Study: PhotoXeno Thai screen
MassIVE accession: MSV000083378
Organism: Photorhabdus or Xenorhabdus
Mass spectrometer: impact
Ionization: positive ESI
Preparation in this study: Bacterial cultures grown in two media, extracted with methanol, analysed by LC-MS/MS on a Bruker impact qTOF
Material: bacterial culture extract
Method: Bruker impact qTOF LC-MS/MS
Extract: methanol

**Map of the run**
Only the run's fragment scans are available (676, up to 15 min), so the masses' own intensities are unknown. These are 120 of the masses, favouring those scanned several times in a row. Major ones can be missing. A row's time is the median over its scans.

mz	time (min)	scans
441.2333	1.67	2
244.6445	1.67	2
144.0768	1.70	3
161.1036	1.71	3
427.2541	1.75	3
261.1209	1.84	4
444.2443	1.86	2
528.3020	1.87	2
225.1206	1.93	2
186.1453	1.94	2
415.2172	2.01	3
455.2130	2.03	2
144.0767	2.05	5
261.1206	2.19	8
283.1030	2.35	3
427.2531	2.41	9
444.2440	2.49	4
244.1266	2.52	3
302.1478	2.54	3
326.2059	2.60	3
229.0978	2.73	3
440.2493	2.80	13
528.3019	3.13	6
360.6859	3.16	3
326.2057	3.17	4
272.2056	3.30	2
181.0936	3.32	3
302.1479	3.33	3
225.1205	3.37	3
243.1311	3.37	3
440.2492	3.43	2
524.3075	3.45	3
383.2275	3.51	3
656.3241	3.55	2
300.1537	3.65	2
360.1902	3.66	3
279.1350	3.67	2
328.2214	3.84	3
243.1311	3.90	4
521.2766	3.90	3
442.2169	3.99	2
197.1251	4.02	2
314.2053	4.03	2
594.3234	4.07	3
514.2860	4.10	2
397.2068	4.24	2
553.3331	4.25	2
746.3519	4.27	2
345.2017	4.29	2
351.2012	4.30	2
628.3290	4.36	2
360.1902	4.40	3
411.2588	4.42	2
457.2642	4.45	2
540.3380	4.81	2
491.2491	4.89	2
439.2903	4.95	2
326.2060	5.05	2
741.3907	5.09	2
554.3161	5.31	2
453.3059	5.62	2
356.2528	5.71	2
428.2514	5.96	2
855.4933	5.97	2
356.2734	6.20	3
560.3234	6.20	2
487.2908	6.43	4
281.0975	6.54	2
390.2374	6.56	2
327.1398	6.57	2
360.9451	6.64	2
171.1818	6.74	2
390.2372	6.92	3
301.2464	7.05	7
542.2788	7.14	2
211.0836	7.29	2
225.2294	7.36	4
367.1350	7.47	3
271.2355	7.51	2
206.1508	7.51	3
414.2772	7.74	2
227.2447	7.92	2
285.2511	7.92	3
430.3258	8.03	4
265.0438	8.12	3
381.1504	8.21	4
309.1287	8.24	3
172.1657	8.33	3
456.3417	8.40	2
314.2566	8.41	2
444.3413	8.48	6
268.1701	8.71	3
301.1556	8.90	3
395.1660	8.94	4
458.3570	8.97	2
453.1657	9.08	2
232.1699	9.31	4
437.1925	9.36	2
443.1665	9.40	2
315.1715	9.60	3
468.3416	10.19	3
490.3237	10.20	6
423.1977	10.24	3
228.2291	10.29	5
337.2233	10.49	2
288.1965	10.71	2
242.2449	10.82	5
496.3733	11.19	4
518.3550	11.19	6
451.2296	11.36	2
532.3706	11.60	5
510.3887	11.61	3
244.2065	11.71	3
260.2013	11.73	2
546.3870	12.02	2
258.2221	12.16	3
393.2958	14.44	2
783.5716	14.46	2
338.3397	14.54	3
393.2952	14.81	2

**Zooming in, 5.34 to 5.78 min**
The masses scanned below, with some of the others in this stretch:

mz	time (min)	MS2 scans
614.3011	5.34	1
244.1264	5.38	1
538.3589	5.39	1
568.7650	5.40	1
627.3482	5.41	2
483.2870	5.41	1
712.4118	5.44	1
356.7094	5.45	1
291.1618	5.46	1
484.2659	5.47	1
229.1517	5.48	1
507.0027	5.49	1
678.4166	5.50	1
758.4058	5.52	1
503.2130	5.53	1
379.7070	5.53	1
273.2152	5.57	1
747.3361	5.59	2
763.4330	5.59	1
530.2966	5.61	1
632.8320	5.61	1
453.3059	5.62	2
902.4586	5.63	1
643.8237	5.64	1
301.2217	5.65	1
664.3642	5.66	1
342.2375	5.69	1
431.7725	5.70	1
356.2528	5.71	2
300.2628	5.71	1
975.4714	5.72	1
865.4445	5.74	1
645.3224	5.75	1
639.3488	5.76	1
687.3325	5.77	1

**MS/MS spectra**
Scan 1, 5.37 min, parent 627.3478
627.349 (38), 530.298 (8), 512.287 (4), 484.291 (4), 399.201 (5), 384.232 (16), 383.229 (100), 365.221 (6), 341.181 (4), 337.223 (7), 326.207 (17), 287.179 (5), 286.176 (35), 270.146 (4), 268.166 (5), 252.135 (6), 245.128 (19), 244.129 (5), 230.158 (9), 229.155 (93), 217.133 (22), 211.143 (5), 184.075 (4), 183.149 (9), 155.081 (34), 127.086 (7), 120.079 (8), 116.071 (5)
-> Ion C32H47N6O7+, likely [M+H]+ of C32H46N6O7; structure open. Confidence 0.91. Class: Polypeptides. A better scan would help confirm this.
Assigned peaks: 116.071: C5H10NO2+; 127.086: C6H11N2O+; 155.081: C7H11N2O2+; 183.149: C10H19N2O+; 184.075: C12H10NO+; 211.143: C11H19N2O2+; 217.133: C13H17N2O+; 365.221: C23H29N2O2+; 399.201: C21H27N4O4+; 512.287: C27H38N5O5+ (C5H9NO2 lost); 530.298: C27H40N5O6+ (C5H7NO lost); 627.349: C32H47N6O7+ (precursor)
Candidates for C32H46N6O7 [M+H]+, with the chance of each: Isoleucine, L-prolyl-phenylalanyl-prolylglycyl-prolyl-, CCC(C)C(NC(=O)C1CCCN1C(=O)CNC(=O)C1CCCN1C(=O)C(Cc1ccccc1)NC(=O)C1CCCN1)C(=O)O, p=0.18; CC(C)CC(NC(=O)C1CCCN1C(=O)CNC(=O)C1CCCN1C(=O)C(N)Cc1ccccc1)C(=O)N1CCCC1C(=O)O (in silico), p=0.04; other, p=0.78

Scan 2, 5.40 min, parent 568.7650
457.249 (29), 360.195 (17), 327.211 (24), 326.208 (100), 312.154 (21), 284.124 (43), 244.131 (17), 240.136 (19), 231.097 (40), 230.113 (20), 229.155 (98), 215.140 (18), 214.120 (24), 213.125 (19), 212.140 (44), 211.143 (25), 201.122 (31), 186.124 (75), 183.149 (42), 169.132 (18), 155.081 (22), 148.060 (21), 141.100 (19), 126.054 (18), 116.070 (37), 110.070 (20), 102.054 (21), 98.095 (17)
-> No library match. No formula scored well. Small ions: 116.070 C5H10NO2+, 102.054 C4H8NO2+, 98.095 C6H12N+.

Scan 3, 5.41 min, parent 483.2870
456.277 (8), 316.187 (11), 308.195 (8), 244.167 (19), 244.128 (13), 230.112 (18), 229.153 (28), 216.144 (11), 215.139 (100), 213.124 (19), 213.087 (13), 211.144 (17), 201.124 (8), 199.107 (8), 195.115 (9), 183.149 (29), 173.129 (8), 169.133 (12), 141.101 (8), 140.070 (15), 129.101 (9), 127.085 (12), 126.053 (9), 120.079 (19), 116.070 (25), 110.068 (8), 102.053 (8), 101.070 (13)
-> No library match. No formula scored well. Small ions: 116.070 C5H10NO2+, 102.053 C4H8NO2+, 101.070 C4H9N2O+.

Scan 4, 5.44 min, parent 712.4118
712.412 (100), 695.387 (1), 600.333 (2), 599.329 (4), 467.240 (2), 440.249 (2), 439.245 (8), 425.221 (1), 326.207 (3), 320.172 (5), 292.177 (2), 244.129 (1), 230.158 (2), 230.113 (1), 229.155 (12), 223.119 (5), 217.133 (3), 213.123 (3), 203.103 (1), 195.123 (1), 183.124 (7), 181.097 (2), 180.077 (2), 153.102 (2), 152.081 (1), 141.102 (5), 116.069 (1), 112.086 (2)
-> Ion formula probably C35H54N9O7+. Confidence 0.64.
Assigned peaks: 112.086: C5H10N3+; 141.102: C7H13N2O+; 152.081: C7H10N3O+; 153.102: C8H13N2O+; 181.097: C9H13N2O2+; 183.124: C8H15N4O+; 213.123: C10H17N2O3+; 217.133: C13H17N2O+; 229.155: C11H21N2O3+; 695.387: C35H51N8O7+ (NH3 lost); 712.412: C35H54N9O7+ (precursor)

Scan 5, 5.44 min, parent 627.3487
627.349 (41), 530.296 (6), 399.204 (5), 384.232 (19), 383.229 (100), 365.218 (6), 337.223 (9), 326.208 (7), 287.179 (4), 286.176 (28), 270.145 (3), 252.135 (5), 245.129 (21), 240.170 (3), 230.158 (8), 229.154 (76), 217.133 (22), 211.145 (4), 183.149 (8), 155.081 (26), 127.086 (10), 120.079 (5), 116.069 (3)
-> [M+H]+ of C32H46N6O7; probably Isoleucine, L-prolyl-phenylalanyl-prolylglycyl-prolyl-, CCC(C)C(NC(=O)C1CCCN1C(=O)CNC(=O)C1CCCN1C(=O)C(Cc1ccccc1)NC(=O)C1CCCN1)C(=O)O or a near isomer. Confidence 0.71. Class: Polypeptides.
Assigned peaks: 127.086: C6H11N2O+; 155.081: C7H11N2O2+; 183.149: C10H19N2O+; 217.133: C13H17N2O+; 229.154: C11H21N2O3+; 399.204: C21H27N4O4+; 530.296: C27H40N5O6+ (C5H7NO lost); 627.349: C32H47N6O7+ (precursor)

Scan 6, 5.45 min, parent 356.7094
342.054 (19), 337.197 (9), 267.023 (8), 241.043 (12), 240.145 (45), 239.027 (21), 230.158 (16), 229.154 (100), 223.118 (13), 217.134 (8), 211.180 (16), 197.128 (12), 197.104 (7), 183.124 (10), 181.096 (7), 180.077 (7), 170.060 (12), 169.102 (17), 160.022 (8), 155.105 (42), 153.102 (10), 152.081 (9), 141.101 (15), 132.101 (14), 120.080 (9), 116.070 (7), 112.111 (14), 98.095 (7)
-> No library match. No formula scored well. Small ions: 116.070 C5H10NO2+, 112.111 C7H14N+, 98.095 C6H12N+.

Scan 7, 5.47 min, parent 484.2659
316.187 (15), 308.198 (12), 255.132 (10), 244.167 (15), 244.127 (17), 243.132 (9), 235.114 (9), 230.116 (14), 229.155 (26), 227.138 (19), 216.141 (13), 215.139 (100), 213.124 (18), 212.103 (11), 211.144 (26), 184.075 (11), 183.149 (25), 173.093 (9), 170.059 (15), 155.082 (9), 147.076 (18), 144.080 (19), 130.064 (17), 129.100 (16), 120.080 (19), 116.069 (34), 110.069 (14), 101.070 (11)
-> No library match. No formula scored well. Small ions: 116.069 C5H10NO2+, 101.070 C4H9N2O+.

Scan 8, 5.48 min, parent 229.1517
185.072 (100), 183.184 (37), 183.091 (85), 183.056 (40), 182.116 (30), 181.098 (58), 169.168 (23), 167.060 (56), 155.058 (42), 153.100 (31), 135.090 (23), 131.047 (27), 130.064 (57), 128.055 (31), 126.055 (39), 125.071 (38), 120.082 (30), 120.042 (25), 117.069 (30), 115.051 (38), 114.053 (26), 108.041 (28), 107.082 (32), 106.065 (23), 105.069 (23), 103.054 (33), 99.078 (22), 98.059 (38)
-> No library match. No formula scored well. Small ions: 169.168 C10H21N2+.

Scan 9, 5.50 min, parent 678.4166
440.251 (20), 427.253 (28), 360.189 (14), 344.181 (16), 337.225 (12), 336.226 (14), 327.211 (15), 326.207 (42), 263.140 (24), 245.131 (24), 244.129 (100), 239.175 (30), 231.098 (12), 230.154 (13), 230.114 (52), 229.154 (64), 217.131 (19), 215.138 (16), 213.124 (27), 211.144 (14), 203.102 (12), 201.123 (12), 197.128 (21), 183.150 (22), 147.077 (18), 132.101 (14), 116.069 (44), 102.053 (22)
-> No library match. No formula scored well. Small ions: 116.069 C5H10NO2+, 102.053 C4H8NO2+.

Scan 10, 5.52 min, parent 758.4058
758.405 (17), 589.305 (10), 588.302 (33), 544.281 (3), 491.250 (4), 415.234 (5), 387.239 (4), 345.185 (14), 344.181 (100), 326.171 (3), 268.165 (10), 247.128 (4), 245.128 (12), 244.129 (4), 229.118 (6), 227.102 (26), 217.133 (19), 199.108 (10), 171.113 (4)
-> Ion C37H56N7O10+, likely [M+H]+ of C37H55N7O10; structure open. Confidence 0.88. Class: Carboxylic acids and derivatives.
Assigned peaks: 199.108: C9H15N2O3+; 217.133: C13H17N2O+; 758.405: C37H56N7O10+ (precursor)
Candidates for C37H55N7O10 [M+H]+, with the chance of each: CC(NC(=O)C(N)C(C)C)C(=O)N1CCCC1C(=O)NC(Cc1ccccc1)C(=O)N1CCCC1C(=O)NC(CCC(=O)O)C(=O)NC(C(=O)O)C(C)C (in silico), p=0.22; other, p=0.78

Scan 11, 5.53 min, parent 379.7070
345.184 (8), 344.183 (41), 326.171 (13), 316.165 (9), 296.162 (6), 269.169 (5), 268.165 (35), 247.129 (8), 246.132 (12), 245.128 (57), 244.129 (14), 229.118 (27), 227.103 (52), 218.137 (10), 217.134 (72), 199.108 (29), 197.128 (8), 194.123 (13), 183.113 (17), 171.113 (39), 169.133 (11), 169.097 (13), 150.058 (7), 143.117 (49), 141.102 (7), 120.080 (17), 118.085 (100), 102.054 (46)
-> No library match. No formula scored well. Small ions: 118.085 C5H12NO2+, 102.054 C4H8NO2+.

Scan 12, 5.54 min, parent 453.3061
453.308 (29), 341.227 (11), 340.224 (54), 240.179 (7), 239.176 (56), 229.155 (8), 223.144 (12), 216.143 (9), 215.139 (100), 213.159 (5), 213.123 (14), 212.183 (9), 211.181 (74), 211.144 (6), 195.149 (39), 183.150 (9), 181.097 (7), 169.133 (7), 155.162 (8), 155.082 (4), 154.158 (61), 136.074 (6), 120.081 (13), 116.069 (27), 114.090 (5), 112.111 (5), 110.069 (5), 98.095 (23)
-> Ion C23H41N4O5+, likely [M+H]+ of C23H40N4O5; structure open. Confidence 0.75.
Assigned peaks: 98.095: C6H12N+; 112.111: C7H14N+; 114.090: C6H12NO+; 116.069: C5H10NO2+; 136.074: C8H10NO+; 154.158: C10H20N+; 155.082: C7H11N2O2+; 169.133: C9H17N2O+; 181.097: C9H13N2O2+; 183.150: C10H19N2O+; 195.149: C11H19N2O+; 211.144: C11H19N2O2+; 211.181: C12H23N2O+; 213.123: C10H17N2O3+; 213.159: C11H21N2O2+; 215.139: C10H19N2O3+; 223.144: C12H19N2O2+; 453.308: C23H41N4O5+ (precursor)

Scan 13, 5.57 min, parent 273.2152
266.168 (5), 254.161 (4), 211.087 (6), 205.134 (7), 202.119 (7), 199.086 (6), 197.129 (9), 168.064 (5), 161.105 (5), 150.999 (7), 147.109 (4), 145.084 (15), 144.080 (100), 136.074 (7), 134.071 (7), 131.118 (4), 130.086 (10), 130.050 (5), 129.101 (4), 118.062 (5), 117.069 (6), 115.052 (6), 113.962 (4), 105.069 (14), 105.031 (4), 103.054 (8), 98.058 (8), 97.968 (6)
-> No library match. Formula candidates: C14H29N2O3+, score 0.25.

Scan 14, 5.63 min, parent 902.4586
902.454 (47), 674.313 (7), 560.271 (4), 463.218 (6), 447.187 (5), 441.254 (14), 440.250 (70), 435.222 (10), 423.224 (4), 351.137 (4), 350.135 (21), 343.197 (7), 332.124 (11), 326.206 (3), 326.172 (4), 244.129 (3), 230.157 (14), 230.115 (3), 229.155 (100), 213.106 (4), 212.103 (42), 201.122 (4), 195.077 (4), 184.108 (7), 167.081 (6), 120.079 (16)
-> Ion C42H64N9O13+, likely [M+H]+ of C42H63N9O13; structure open. Confidence 0.92. Class: Peptidomimetics.
Assigned peaks: 167.081: C8H11N2O2+; 184.108: C8H14N3O2+; 902.454: C42H64N9O13+ (precursor)
Candidates for C42H63N9O13 [M+H]+, with the chance of each: CCC(C)C(NC(=O)C1CCCN1C(=O)C(CC(N)=O)NC(=O)C1CCCN1C(=O)C(NC(=O)C(CC(=O)O)NC(=O)C(CO)NC(=O)C(N)Cc1ccccc1)C(C)CC)C(=O)O, p=0.14; other, p=0.86

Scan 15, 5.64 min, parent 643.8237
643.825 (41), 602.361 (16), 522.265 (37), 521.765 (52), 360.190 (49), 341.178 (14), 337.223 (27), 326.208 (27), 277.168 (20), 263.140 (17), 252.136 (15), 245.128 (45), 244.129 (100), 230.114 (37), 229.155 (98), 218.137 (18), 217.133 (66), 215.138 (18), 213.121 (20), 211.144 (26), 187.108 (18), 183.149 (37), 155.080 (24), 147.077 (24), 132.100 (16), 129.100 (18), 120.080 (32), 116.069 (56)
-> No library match. No formula scored well. Small ions: 116.069 C5H10NO2+.

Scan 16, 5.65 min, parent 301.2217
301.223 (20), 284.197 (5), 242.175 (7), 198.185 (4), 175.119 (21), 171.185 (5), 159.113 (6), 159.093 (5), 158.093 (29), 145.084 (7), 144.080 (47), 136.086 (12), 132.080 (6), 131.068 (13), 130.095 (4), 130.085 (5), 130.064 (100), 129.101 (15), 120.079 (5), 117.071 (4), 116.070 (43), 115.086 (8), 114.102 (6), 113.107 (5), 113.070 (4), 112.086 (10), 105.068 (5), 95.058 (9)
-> Ion formula probably C14H29N4O3+. A better scan would help confirm this. Confidence 0.72.
Assigned peaks: 95.058: C5H7N2+; 105.068: C8H9+; 112.086: C5H10N3+ (C9H19NO3 lost); 113.107: C6H13N2+ (C8H16N2O3 lost); 114.102: C5H12N3+ (C9H17NO3 lost); 115.086: C5H11N2O+ (C9H18N2O2 lost); 116.070: C5H10NO2+ (C9H19N3O lost); 129.101: C6H13N2O+ (C8H16N2O2 lost); 130.064: C9H8N+; 130.085: C6H12NO2+ (C8H17N3O lost); 130.095: C5H12N3O+ (C9H17NO2 lost); 132.080: C9H10N+; 136.086: C7H10N3+; 144.080: C10H10N+; 159.093: C10H11N2+; 159.113: C7H15N2O2+ (C7H14N2O lost); 171.185: C10H23N2+ (C4H6N2O3 lost); 175.119: C6H15N4O2+ (C8H14O lost); 242.175: C13H24NO3+ (CH5N3 lost); 284.197: C14H26N3O3+ (NH3 lost); 301.223: C14H29N4O3+ (precursor)

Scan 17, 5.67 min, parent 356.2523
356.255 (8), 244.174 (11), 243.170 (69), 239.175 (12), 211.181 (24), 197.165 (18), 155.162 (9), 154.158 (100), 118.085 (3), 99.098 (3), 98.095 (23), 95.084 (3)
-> Ion C18H34N3O4+, likely [M+H]+ of C18H33N3O4; structure open. Confidence 0.78. Class: Carboxylic acids and derivatives.
Assigned peaks: 98.095: C6H12N+; 154.158: C10H20N+; 197.165: C11H21N2O+ (C7H13NO3 lost); 211.181: C12H23N2O+ (C6H11NO3 lost); 239.175: C13H23N2O2+ (C5H11NO2 lost); 356.255: C18H34N3O4+ (precursor)

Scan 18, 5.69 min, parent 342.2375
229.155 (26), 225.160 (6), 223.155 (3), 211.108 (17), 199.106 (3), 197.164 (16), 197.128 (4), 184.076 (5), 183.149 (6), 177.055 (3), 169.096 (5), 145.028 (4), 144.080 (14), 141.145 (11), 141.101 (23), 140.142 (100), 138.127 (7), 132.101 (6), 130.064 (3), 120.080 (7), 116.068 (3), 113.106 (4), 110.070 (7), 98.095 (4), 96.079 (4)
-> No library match. Formula candidates: C17H32N3O4+, score 0.22. Small ions: 140.142 C9H18N+.

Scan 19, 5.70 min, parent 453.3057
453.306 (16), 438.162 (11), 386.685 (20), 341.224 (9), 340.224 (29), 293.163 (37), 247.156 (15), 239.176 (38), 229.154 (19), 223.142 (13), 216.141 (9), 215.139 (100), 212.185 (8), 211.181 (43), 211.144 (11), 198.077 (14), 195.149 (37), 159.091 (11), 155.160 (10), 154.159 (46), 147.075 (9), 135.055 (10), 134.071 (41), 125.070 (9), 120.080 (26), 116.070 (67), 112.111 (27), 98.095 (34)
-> Ion formula probably C23H41N4O5+. A better scan would help confirm this. Confidence 0.75.
Assigned peaks: 98.095: C6H12N+; 112.111: C7H14N+; 116.070: C5H10NO2+; 125.070: C6H9N2O+; 134.071: C7H8N3+; 135.055: C7H7N2O+; 147.075: C5H11N2O3+; 154.159: C10H20N+; 159.091: C10H11N2+; 195.149: C11H19N2O+; 198.077: C9H12NO4+; 211.144: C11H19N2O2+; 211.181: C12H23N2O+; 215.139: C10H19N2O3+; 223.142: C12H19N2O2+; 229.154: C11H21N2O3+; 247.156: C13H19N4O+; 341.224: C21H29N2O2+; 453.306: C23H41N4O5+ (precursor)

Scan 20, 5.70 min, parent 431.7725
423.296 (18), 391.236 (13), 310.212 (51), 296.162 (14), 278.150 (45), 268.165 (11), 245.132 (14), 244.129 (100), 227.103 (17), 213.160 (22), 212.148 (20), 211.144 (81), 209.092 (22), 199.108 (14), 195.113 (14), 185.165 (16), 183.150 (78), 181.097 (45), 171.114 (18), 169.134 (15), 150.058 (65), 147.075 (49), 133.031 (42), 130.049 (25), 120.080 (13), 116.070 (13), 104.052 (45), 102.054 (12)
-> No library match. No formula scored well. Small ions: 116.070 C5H10NO2+, 102.054 C4H8NO2+.

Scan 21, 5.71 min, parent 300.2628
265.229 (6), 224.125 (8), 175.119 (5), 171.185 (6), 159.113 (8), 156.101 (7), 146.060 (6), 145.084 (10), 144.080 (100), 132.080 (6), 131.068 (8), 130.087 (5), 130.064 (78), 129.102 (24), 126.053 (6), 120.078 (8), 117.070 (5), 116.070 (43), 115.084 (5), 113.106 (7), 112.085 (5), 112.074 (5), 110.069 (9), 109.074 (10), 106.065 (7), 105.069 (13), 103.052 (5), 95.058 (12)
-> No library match. Formula candidates: C16H34N3O2+, score 0.23. Small ions: 171.185 C10H23N2+, 116.070 C5H10NO2+, 113.106 C6H13N2+.

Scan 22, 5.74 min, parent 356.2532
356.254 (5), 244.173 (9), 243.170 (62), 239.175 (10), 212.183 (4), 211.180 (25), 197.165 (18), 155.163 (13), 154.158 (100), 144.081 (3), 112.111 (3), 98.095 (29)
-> Ion C18H34N3O4+, likely [M+H]+ of C18H33N3O4; structure open. Confidence 0.78. Class: Carboxylic acids and derivatives.
Assigned peaks: 98.095: C6H12N+; 154.158: C10H20N+; 197.165: C11H21N2O+ (C7H13NO3 lost); 211.180: C12H23N2O+ (C6H11NO3 lost); 239.175: C13H23N2O2+ (C5H11NO2 lost); 356.254: C18H34N3O4+ (precursor)

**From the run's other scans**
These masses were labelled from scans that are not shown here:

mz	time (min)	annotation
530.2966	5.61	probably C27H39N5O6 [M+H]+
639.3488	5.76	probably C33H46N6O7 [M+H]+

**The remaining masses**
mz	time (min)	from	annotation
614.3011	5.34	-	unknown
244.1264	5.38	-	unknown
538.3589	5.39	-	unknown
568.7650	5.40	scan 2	unknown
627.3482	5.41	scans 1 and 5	likely Isoleucine, L-prolyl-phenylalanyl-prolylglycyl-prolyl- or an isomer, C32H46N6O7 [M+H]+
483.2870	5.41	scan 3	unknown
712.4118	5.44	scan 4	tentatively C35H54N9O7+
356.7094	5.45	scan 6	unknown
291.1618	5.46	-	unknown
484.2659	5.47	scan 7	unknown
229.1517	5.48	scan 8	unknown
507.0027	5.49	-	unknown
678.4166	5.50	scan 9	unknown
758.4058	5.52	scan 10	probably C37H55N7O10 [M+H]+
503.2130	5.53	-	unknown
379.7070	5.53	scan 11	unknown
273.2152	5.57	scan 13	unknown
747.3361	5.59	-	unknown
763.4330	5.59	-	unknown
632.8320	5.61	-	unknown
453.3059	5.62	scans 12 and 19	probably C23H40N4O5 [M+H]+
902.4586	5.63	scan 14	probably C42H63N9O13 [M+H]+
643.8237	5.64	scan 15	unknown
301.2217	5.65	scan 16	tentatively C14H29N4O3+
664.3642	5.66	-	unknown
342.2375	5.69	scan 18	unknown
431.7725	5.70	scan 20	unknown
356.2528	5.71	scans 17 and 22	probably C18H33N3O4 [M+H]+
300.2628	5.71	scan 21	unknown
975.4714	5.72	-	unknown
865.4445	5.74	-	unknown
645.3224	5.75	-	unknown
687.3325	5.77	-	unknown